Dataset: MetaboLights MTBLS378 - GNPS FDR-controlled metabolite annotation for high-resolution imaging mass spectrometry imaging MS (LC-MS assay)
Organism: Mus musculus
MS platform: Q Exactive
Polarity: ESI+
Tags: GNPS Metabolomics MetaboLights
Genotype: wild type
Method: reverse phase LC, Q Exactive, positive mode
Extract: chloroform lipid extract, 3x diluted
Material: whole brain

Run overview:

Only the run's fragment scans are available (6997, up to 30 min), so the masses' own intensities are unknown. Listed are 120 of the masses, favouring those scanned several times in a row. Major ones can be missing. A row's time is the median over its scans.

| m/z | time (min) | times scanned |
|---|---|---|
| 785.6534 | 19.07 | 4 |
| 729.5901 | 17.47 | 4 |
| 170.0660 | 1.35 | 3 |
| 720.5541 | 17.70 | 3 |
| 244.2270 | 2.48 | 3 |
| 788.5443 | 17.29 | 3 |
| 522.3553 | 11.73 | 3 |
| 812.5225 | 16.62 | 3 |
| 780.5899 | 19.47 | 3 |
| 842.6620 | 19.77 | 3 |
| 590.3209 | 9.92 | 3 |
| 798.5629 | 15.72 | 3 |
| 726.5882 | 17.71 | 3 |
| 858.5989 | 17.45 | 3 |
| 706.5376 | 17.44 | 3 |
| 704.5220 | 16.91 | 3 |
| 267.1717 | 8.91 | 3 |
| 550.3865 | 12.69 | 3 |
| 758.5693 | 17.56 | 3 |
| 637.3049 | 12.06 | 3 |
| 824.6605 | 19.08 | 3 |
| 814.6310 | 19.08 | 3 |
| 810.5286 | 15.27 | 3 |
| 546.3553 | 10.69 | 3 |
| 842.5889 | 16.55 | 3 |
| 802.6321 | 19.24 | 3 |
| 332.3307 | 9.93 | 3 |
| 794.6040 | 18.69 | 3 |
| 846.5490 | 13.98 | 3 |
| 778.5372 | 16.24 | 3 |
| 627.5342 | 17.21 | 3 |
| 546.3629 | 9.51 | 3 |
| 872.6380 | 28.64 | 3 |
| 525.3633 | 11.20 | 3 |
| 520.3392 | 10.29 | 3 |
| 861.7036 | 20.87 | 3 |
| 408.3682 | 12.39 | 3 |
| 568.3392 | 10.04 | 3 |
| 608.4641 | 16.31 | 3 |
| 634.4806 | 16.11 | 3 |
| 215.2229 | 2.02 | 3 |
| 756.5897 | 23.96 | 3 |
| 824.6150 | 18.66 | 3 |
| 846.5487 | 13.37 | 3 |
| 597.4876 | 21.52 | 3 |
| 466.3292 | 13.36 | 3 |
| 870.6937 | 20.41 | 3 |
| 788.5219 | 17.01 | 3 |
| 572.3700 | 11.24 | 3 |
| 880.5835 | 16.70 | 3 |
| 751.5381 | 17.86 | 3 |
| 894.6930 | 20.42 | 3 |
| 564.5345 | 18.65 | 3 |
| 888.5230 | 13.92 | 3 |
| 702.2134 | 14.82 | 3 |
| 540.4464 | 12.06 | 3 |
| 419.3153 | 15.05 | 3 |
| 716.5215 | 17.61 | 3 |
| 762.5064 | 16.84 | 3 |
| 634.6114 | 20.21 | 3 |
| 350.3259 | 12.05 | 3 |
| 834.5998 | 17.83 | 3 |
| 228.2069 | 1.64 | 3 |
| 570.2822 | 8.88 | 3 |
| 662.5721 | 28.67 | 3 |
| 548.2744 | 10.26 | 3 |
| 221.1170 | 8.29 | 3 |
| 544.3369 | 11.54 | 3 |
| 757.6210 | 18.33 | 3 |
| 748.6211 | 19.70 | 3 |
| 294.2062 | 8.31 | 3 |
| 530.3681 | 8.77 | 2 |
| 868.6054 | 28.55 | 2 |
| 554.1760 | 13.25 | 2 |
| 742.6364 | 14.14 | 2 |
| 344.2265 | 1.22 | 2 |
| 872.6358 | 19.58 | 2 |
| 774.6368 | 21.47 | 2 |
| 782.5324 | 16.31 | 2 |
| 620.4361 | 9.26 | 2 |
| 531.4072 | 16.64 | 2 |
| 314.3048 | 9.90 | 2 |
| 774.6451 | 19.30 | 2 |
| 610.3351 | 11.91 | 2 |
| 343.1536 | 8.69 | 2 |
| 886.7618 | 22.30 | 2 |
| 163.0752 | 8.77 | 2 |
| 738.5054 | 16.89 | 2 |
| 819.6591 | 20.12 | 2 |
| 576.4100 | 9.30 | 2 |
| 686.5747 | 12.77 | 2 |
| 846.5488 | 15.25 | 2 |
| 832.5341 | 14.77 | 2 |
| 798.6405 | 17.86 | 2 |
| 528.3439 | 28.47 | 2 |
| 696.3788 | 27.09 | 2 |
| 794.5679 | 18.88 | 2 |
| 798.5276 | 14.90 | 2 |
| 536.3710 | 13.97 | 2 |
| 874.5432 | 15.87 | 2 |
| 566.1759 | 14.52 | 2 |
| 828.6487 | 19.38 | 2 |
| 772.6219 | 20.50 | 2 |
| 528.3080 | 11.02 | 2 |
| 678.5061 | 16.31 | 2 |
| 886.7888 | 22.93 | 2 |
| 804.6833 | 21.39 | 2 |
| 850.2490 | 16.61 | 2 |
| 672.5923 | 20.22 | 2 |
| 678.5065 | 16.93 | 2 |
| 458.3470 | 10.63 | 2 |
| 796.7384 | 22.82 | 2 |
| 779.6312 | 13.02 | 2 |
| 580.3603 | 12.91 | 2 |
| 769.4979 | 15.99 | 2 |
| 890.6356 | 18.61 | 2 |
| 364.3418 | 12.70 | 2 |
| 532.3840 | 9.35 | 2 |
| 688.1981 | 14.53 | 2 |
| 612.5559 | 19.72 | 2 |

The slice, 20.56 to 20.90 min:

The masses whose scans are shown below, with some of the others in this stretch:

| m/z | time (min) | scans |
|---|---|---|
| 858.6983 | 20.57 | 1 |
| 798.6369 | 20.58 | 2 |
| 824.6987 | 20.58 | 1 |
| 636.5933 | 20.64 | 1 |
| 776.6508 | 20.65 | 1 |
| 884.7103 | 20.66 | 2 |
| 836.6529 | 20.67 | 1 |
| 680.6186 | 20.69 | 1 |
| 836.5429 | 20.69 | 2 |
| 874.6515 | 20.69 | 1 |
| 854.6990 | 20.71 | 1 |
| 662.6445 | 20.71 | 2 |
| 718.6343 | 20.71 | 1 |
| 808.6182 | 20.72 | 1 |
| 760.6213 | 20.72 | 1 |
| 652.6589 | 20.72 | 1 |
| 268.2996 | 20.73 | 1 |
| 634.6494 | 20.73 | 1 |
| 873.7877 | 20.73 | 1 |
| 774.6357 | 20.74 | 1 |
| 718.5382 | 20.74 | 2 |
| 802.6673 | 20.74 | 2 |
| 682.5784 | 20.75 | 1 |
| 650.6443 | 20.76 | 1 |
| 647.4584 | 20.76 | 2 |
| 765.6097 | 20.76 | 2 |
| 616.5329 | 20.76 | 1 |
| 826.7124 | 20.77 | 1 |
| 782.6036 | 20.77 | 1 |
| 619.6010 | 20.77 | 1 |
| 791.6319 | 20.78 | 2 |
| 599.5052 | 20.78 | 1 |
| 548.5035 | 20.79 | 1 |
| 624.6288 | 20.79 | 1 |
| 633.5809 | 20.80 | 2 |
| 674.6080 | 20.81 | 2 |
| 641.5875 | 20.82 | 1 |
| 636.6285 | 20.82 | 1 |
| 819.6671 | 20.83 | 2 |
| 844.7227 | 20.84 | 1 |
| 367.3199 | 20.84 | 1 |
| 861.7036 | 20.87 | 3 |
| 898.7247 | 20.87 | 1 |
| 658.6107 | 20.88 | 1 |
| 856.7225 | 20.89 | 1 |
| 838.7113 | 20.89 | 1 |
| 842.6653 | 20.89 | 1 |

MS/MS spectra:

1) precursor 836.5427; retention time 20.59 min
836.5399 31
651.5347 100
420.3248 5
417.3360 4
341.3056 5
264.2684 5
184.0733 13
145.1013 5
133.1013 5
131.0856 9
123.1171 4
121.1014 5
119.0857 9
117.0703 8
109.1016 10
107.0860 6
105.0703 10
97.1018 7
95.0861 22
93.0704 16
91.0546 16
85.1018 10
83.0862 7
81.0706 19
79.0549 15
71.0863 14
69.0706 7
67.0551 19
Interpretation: [M+H]+ of PS 40:6, C46H78NO10P (rule-based lipid annotation).
Annotated peaks:
- 67.0551: C5H7+
- 69.0706: C5H9+
- 71.0863: C5H11+
- 79.0549: C6H7+
- 81.0706: C6H9+
- 83.0862: C6H11+
- 85.1018: C6H13+
- 91.0546: C7H7+
- 93.0704: C7H9+
- 95.0861: C7H11+
- 97.1018: C7H13+
- 105.0703: C8H9+
- 107.0860: C8H11+
- 109.1016: C8H13+
- 117.0703: C9H9+
- 119.0857: C9H11+
- 121.1014: C9H13+
- 123.1171: C9H15+
- 131.0856: C10H11+
- 133.1013: C10H13+
- 145.1013: C11H13+
- 341.3056: C21H41O3+
- 420.3248: C22H47NO4P+
- 836.5399: C46H79NO10P+ precursor

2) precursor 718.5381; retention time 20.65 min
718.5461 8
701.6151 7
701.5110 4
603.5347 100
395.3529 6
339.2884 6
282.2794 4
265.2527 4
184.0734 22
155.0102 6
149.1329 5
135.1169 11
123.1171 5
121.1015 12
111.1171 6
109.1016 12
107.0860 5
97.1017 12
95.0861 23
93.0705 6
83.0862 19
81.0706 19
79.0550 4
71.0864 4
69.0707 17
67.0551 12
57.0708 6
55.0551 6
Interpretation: Ion formula C39H77NO8P+; adduct and structure open. Confidence 0.99.
Annotated peaks:
- 55.0551: C4H7+
- 57.0708: C4H9+
- 67.0551: C5H7+
- 69.0707: C5H9+
- 71.0864: C5H11+
- 81.0706: C6H9+
- 83.0862: C6H11+
- 93.0705: C7H9+
- 95.0861: C7H11+
- 97.1017: C7H13+
- 107.0860: C8H11+
- 109.1016: C8H13+
- 111.1171: C8H15+
- 121.1015: C9H13+
- 123.1171: C9H15+
- 135.1169: C10H15+
- 149.1329: C11H17+
- 155.0102: C3H8O5P+
- 265.2527: C18H33O+
- 282.2794: C18H36NO+
- 395.3529: C25H47O3+
- 718.5461: C39H77NO8P+ precursor

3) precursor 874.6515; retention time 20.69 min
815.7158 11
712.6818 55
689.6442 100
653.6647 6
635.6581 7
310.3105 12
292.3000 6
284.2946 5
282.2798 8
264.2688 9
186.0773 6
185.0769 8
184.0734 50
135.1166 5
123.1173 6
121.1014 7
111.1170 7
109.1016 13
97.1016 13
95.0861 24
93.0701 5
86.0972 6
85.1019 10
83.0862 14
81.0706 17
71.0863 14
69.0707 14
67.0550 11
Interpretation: Level 3: PS 42:1 | C48H92NO10P | [M+H]+.
Annotated peaks:
- 67.0550: C5H7+
- 69.0707: C5H9+
- 71.0863: C5H11+
- 81.0706: C6H9+
- 83.0862: C6H11+
- 85.1019: C6H13+
- 93.0701: C7H9+
- 95.0861: C7H11+
- 97.1016: C7H13+
- 109.1016: C8H13+
- 111.1170: C8H15+
- 121.1014: C9H13+
- 123.1173: C9H15+
- 135.1166: C10H15+
- 264.2688: C18H34N+
- 282.2798: C18H36NO+
- 292.3000: C20H38N+
- 310.3105: C20H40NO+
- 653.6647: C46H85O+
- 689.6442: C45H85O4+
- 712.6818: C44H90NO5+

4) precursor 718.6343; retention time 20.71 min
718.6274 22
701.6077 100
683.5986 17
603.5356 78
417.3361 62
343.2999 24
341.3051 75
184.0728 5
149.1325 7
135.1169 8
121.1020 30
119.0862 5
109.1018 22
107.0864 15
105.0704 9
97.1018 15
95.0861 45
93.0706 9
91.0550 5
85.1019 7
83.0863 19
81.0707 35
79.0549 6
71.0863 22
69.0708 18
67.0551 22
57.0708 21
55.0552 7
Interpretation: The fragments point to diacylglycerol: DG 18:0_24:4, C45H80O5, [M+NH4]+. Double-bond positions are not determined.
Annotated peaks:
- 55.0552: C4H7+
- 57.0708: C4H9+
- 67.0551: C5H7+
- 69.0708: C5H9+
- 71.0863: C5H11+
- 79.0549: C6H7+
- 81.0707: C6H9+
- 83.0863: C6H11+
- 85.1019: C6H13+
- 91.0550: C7H7+
- 93.0706: C7H9+
- 95.0861: C7H11+
- 97.1018: C7H13+
- 105.0704: C8H9+
- 107.0864: C8H11+
- 109.1018: C8H13+
- 119.0862: C9H11+
- 121.1020: C9H13+
- 135.1169: C10H15+
- 149.1325: C11H17+
- 341.3051: C21H41O3+
- 343.2999: C24H39O+
- 603.5356: C39H71O4+
- 683.5986: C45H79O4+

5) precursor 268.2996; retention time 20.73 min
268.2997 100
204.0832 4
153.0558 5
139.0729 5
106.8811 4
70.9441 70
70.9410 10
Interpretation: Tentative composition C18H38N+.

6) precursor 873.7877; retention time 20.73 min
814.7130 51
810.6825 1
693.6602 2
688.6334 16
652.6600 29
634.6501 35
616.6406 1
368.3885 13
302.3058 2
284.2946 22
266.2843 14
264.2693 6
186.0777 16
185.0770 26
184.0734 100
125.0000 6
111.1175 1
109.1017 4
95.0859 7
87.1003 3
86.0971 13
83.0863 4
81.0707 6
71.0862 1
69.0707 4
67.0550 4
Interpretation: Low-mass fragments fit 95.0859 C7H11+, 86.0971 C5H12N+, 81.0707 C6H9+. No confident formula. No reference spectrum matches.

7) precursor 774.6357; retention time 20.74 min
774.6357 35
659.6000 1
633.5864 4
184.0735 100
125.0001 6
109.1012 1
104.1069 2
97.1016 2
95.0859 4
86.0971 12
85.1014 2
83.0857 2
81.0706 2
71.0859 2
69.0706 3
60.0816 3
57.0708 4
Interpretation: ether phosphatidylcholine; PC O-36:1; C44H88NO7P; [M+H]+. Sum composition; the individual chains are not resolved.
Annotated peaks:
- 57.0708: C4H9+
- 86.0971: C5H12N+
- 125.0001: C2H6O4P+
- 633.5864: C41H77O4+
- 774.6357: C44H89NO7P+ precursor

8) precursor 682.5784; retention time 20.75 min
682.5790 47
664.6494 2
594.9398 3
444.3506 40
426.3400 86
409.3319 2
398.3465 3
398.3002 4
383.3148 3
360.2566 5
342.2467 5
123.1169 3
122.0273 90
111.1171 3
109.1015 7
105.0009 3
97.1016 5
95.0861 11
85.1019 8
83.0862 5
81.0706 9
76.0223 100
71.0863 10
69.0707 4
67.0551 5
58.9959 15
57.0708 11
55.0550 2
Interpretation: Low-mass fragments fit 109.1015 C8H13+, 97.1016 C7H13+, 95.0861 C7H11+, 85.1019 C6H13+, 83.0862 C6H11+, 81.0706 C6H9+, 71.0863 C5H11+. No confident formula. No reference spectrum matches.

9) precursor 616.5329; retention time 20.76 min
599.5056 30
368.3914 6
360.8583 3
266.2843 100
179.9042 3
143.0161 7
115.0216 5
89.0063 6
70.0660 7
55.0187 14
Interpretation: Tentative composition C36H74NO4S+. This scan alone may not settle the call. Confidence 0.69.
Annotated peaks:
- 55.0187: C3H3O+
- 89.0063: C3H5OS+
- 115.0216: C5H7OS+
- 143.0161: C6H7O2S+
- 266.2843: C18H36N+
- 368.3914: C24H50NO+

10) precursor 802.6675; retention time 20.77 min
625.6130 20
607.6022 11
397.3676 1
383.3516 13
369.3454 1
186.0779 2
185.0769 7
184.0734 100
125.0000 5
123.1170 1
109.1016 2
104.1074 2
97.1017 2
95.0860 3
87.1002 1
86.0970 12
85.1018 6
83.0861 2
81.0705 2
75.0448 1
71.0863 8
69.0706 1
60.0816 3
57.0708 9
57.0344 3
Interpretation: [M+H]+ of PC O-38:1, C46H92NO7P (rule-based lipid annotation).
Annotated peaks:
- 57.0708: C4H9+
- 71.0863: C5H11+
- 85.1018: C6H13+
- 86.0970: C5H12N+
- 125.0000: C2H6O4P+
- 625.6130: C40H81O4+

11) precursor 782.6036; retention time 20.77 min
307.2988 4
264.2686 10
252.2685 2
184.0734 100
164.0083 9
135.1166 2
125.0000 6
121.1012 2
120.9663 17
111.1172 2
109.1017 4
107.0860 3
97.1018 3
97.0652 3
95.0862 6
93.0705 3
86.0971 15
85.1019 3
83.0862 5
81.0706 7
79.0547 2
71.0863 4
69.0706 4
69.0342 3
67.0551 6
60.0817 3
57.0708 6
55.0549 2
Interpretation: Tentative composition C43H86NNaO7P+. This ion alone may not settle the call. Confidence 0.85.
Annotated peaks:
- 57.0708: C4H9+
- 67.0551: C5H7+
- 69.0706: C5H9+
- 71.0863: C5H11+
- 81.0706: C6H9+
- 83.0862: C6H11+
- 86.0971: C5H12N+
- 95.0862: C7H11+
- 109.1017: C8H13+
- 164.0083: C2H8NNaO4P+
- 264.2686: C18H34N+
- 307.2988: C19H40NaO+

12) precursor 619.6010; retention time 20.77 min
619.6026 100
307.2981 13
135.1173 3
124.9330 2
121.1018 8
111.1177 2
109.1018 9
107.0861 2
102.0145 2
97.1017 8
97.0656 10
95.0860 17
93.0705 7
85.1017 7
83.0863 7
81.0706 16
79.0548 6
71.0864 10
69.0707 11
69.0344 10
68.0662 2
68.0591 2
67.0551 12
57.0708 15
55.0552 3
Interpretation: Candidate ion formulas, none certain: C41H79O3+ 0.80. Top candidate: [M+H]+ of C41H78O3. If C41H79O3+: peaks explained: 135.1173 C10H15+, 121.1018 C9H13+, 111.1177 C8H15+, 109.1018 C8H13+, 107.0861 C8H11+, 97.1017 C7H13+, 97.0656 C6H9O+, 95.0860 C7H11+, 93.0705 C7H9+, 85.1017 C6H13+, 83.0863 C6H11+, 81.0706 C6H9+, 79.0548 C6H7+, 71.0864 C5H11+, 69.0707 C5H9+, 69.0344 C4H5O+, 67.0551 C5H7+, 57.0708 C4H9+, 55.0552 C4H7+. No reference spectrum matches.

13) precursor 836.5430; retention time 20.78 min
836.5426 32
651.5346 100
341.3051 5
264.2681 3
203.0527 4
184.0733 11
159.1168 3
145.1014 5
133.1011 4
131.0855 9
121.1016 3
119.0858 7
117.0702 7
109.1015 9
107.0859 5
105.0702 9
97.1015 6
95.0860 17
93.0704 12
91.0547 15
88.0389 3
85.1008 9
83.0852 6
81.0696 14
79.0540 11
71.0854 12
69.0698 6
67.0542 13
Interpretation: Fragments are those of a phosphatidylserine. Mass fits PS 40:6, C46H78NO10P, as [M+H]+.
Annotated peaks:
- 67.0542: C5H7+
- 69.0698: C5H9+
- 71.0854: C5H11+
- 79.0540: C6H7+
- 81.0696: C6H9+
- 83.0852: C6H11+
- 85.1008: C6H13+
- 91.0547: C7H7+
- 93.0704: C7H9+
- 95.0860: C7H11+
- 97.1015: C7H13+
- 105.0702: C8H9+
- 107.0859: C8H11+
- 109.1015: C8H13+
- 117.0702: C9H9+
- 119.0858: C9H11+
- 131.0855: C10H11+
- 133.1011: C10H13+
- 145.1014: C11H13+
- 341.3051: C21H41O3+
- 836.5426: C46H79NO10P+ precursor

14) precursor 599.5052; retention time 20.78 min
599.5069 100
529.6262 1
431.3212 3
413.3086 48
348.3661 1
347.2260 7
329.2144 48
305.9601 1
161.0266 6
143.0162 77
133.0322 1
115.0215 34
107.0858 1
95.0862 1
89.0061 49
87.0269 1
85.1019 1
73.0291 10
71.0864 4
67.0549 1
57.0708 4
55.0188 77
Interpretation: Tentative composition C36H71O4S+. Confidence 0.69. Class: Carboxylic acids and derivatives.
Possible structures for C36H70O4S [M+H]+ (probability):
- dodecyl 3-(3-octadecoxy-3-oxopropyl)sulfanylpropanoate, CCCCCCCCCCCCCCCCCCOC(=O)CCSCCC(=O)OCCCCCCCCCCCC, p=0.48
- not listed, p=0.52
Annotated peaks:
- 55.0188: C3H3O+
- 57.0708: C4H9+
- 71.0864: C5H11+
- 73.0291: C3H5O2+
- 89.0061: C3H5OS+
- 115.0215: C5H7OS+
- 143.0162: C6H7O2S+
- 161.0266: C6H9O3S+
- 347.2260: C18H35O4S+
- 413.3086: C24H45O3S+
- 431.3212: C24H47O4S+
- 599.5069: C36H71O4S+ precursor

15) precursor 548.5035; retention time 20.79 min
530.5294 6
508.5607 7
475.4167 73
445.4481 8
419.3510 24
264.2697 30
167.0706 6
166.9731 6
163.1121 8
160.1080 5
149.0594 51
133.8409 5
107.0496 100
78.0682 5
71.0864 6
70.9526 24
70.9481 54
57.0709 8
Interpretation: Ion formula C35H66NO3+; adduct and structure open. This scan alone may not settle the call. Confidence 0.98.
Annotated peaks:
- 57.0709: C4H9+
- 71.0864: C5H11+
- 107.0496: C7H7O+
- 149.0594: C9H9O2+
- 163.1121: C11H15O+
- 167.0706: C9H11O3+
- 264.2697: C18H34N+
- 475.4167: C31H55O3+

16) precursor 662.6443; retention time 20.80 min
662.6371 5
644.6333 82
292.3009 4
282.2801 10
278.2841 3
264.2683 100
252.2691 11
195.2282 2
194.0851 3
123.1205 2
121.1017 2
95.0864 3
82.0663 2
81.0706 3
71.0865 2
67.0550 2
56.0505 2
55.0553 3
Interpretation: The fragments point to ceramide: Cer 18:1;O2/25:1, C43H83NO3, [M+H]+.
Annotated peaks:
- 252.2691: C17H34N+
- 282.2801: C18H36NO+

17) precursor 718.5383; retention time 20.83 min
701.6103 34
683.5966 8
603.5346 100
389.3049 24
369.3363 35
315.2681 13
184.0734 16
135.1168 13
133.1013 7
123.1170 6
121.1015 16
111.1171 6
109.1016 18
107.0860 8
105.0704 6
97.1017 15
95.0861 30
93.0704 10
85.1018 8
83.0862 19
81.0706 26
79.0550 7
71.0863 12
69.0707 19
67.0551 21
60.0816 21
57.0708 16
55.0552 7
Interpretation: Ion formula C39H77NO8P+; adduct and structure open. Confidence 0.99.
Annotated peaks:
- 55.0552: C4H7+
- 57.0708: C4H9+
- 67.0551: C5H7+
- 69.0707: C5H9+
- 71.0863: C5H11+
- 79.0550: C6H7+
- 81.0706: C6H9+
- 83.0862: C6H11+
- 85.1018: C6H13+
- 93.0704: C7H9+
- 95.0861: C7H11+
- 97.1017: C7H13+
- 105.0704: C8H9+
- 107.0860: C8H11+
- 109.1016: C8H13+
- 111.1171: C8H15+
- 121.1015: C9H13+
- 123.1170: C9H15+
- 133.1013: C10H13+
- 135.1168: C10H15+
- 369.3363: C23H45O3+

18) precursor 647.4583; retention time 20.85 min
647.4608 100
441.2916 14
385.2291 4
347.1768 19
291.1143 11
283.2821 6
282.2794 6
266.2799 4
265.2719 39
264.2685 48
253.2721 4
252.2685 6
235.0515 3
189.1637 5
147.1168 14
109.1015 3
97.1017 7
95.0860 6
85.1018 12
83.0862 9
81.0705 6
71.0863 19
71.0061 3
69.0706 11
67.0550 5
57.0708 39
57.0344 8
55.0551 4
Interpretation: Ion C42H64O3P+, likely [M+H]+ of C42H63O3P; structure open. This scan alone may not settle the call. Confidence 0.89.
Annotated peaks:
- 55.0551: C4H7+
- 57.0708: C4H9+
- 67.0550: C5H7+
- 69.0706: C5H9+
- 71.0863: C5H11+
- 81.0705: C6H9+
- 83.0862: C6H11+
- 85.1018: C6H13+
- 95.0860: C7H11+
- 97.1017: C7H13+
- 109.1015: C8H13+
- 147.1168: C11H15+
- 189.1637: C14H21+
- 647.4608: C42H64O3P+ precursor

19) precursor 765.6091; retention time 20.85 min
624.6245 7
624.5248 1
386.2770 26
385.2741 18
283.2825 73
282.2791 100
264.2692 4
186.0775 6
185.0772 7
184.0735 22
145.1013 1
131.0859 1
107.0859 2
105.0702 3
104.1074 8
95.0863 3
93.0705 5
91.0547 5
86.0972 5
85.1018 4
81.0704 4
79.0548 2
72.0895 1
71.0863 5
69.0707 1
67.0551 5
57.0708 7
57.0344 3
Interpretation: Low-mass fragments fit 104.1074 C5H14NO+, 93.0705 C7H9+, 71.0863 C5H11+, 67.0551 C5H7+. No confident formula. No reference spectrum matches.

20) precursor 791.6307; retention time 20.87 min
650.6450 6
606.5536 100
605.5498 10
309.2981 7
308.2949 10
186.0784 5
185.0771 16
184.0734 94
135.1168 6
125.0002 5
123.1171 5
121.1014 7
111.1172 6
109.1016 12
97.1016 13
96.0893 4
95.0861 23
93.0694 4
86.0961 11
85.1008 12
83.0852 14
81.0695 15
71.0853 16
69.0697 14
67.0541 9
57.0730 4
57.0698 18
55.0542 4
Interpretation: Low-mass fragments fit 135.1168 C10H15+, 121.1014 C9H13+, 111.1172 C8H15+, 109.1016 C8H13+, 97.1016 C7H13+, 95.0861 C7H11+, 83.0852 C6H11+, 81.0695 C6H9+, 71.0853 C5H11+, 69.0697 C5H9+, 67.0541 C5H7+, 57.0698 C4H9+. No confident formula. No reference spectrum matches.

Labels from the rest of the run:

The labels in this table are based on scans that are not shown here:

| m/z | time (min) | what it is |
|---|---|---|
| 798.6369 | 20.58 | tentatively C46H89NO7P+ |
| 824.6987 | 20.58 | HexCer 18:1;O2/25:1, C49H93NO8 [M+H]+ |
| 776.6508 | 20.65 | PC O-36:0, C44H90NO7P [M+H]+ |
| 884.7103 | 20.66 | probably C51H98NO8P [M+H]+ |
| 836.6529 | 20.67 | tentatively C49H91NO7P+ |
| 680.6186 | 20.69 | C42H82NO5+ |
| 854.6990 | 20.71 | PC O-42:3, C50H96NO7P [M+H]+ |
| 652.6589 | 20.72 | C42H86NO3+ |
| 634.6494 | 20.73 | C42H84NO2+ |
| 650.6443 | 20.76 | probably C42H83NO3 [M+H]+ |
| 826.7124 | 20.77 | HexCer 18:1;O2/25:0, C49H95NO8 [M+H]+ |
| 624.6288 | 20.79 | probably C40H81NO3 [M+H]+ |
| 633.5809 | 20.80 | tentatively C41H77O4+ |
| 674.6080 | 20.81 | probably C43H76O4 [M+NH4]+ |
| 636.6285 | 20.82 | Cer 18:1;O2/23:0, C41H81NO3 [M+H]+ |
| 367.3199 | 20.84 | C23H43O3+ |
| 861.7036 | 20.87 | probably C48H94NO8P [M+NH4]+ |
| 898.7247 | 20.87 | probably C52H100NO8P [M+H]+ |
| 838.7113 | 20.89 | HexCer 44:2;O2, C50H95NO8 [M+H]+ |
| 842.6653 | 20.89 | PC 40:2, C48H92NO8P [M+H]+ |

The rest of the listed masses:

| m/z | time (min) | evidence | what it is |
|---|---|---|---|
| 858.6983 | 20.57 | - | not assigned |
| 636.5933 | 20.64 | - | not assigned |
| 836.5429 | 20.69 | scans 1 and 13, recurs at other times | PS 40:6, C46H78NO10P [M+H]+ (perhaps background, or a peak's tail) |
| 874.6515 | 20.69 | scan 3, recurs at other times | PS 42:1, C48H92NO10P [M+H]+ (perhaps background, or a peak's tail) |
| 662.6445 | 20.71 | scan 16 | Cer 18:1;O2/25:1, C43H83NO3 [M+H]+ |
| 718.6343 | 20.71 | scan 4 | DG 18:0_24:4, C45H80O5 [M+NH4]+ |
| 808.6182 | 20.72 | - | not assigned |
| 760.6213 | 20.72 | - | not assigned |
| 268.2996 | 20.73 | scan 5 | tentatively C18H38N+ |
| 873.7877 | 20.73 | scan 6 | not assigned |
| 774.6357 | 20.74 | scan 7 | PC O-36:1, C44H88NO7P [M+H]+ |
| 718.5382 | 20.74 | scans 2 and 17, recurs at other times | C39H77NO8P+ (perhaps background, or a peak's tail) |
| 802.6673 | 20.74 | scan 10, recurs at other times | PC O-38:1, C46H92NO7P [M+H]+ (perhaps background, or a peak's tail) |
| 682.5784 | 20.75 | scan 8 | not assigned |
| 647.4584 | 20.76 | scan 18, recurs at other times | probably C42H63O3P [M+H]+ (perhaps background, or a peak's tail) |
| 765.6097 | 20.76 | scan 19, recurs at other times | not assigned (perhaps background, or a peak's tail) |
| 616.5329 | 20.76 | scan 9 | tentatively C36H74NO4S+ |
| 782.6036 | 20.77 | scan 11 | tentatively C43H86NNaO7P+ |
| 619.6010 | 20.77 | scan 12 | not assigned |
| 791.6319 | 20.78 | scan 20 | not assigned |
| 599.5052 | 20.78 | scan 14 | tentatively C36H71O4S+ |
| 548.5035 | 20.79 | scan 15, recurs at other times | probably C35H66NO3+ (perhaps background, or a peak's tail) |
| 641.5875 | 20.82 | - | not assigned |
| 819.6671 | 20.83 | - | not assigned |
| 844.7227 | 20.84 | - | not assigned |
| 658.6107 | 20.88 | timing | probably [M+Na]+ of the molecule that gives 636.6285 (Cer 18:1;O2/23:0) |
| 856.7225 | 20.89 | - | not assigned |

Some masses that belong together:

- At 20.82 min, 2 masses probably come from one molecule, Cer 18:1;O2/23:0 (C41H81NO3): 636.6285 [M+H]+ and 658.6107 [M+Na]+.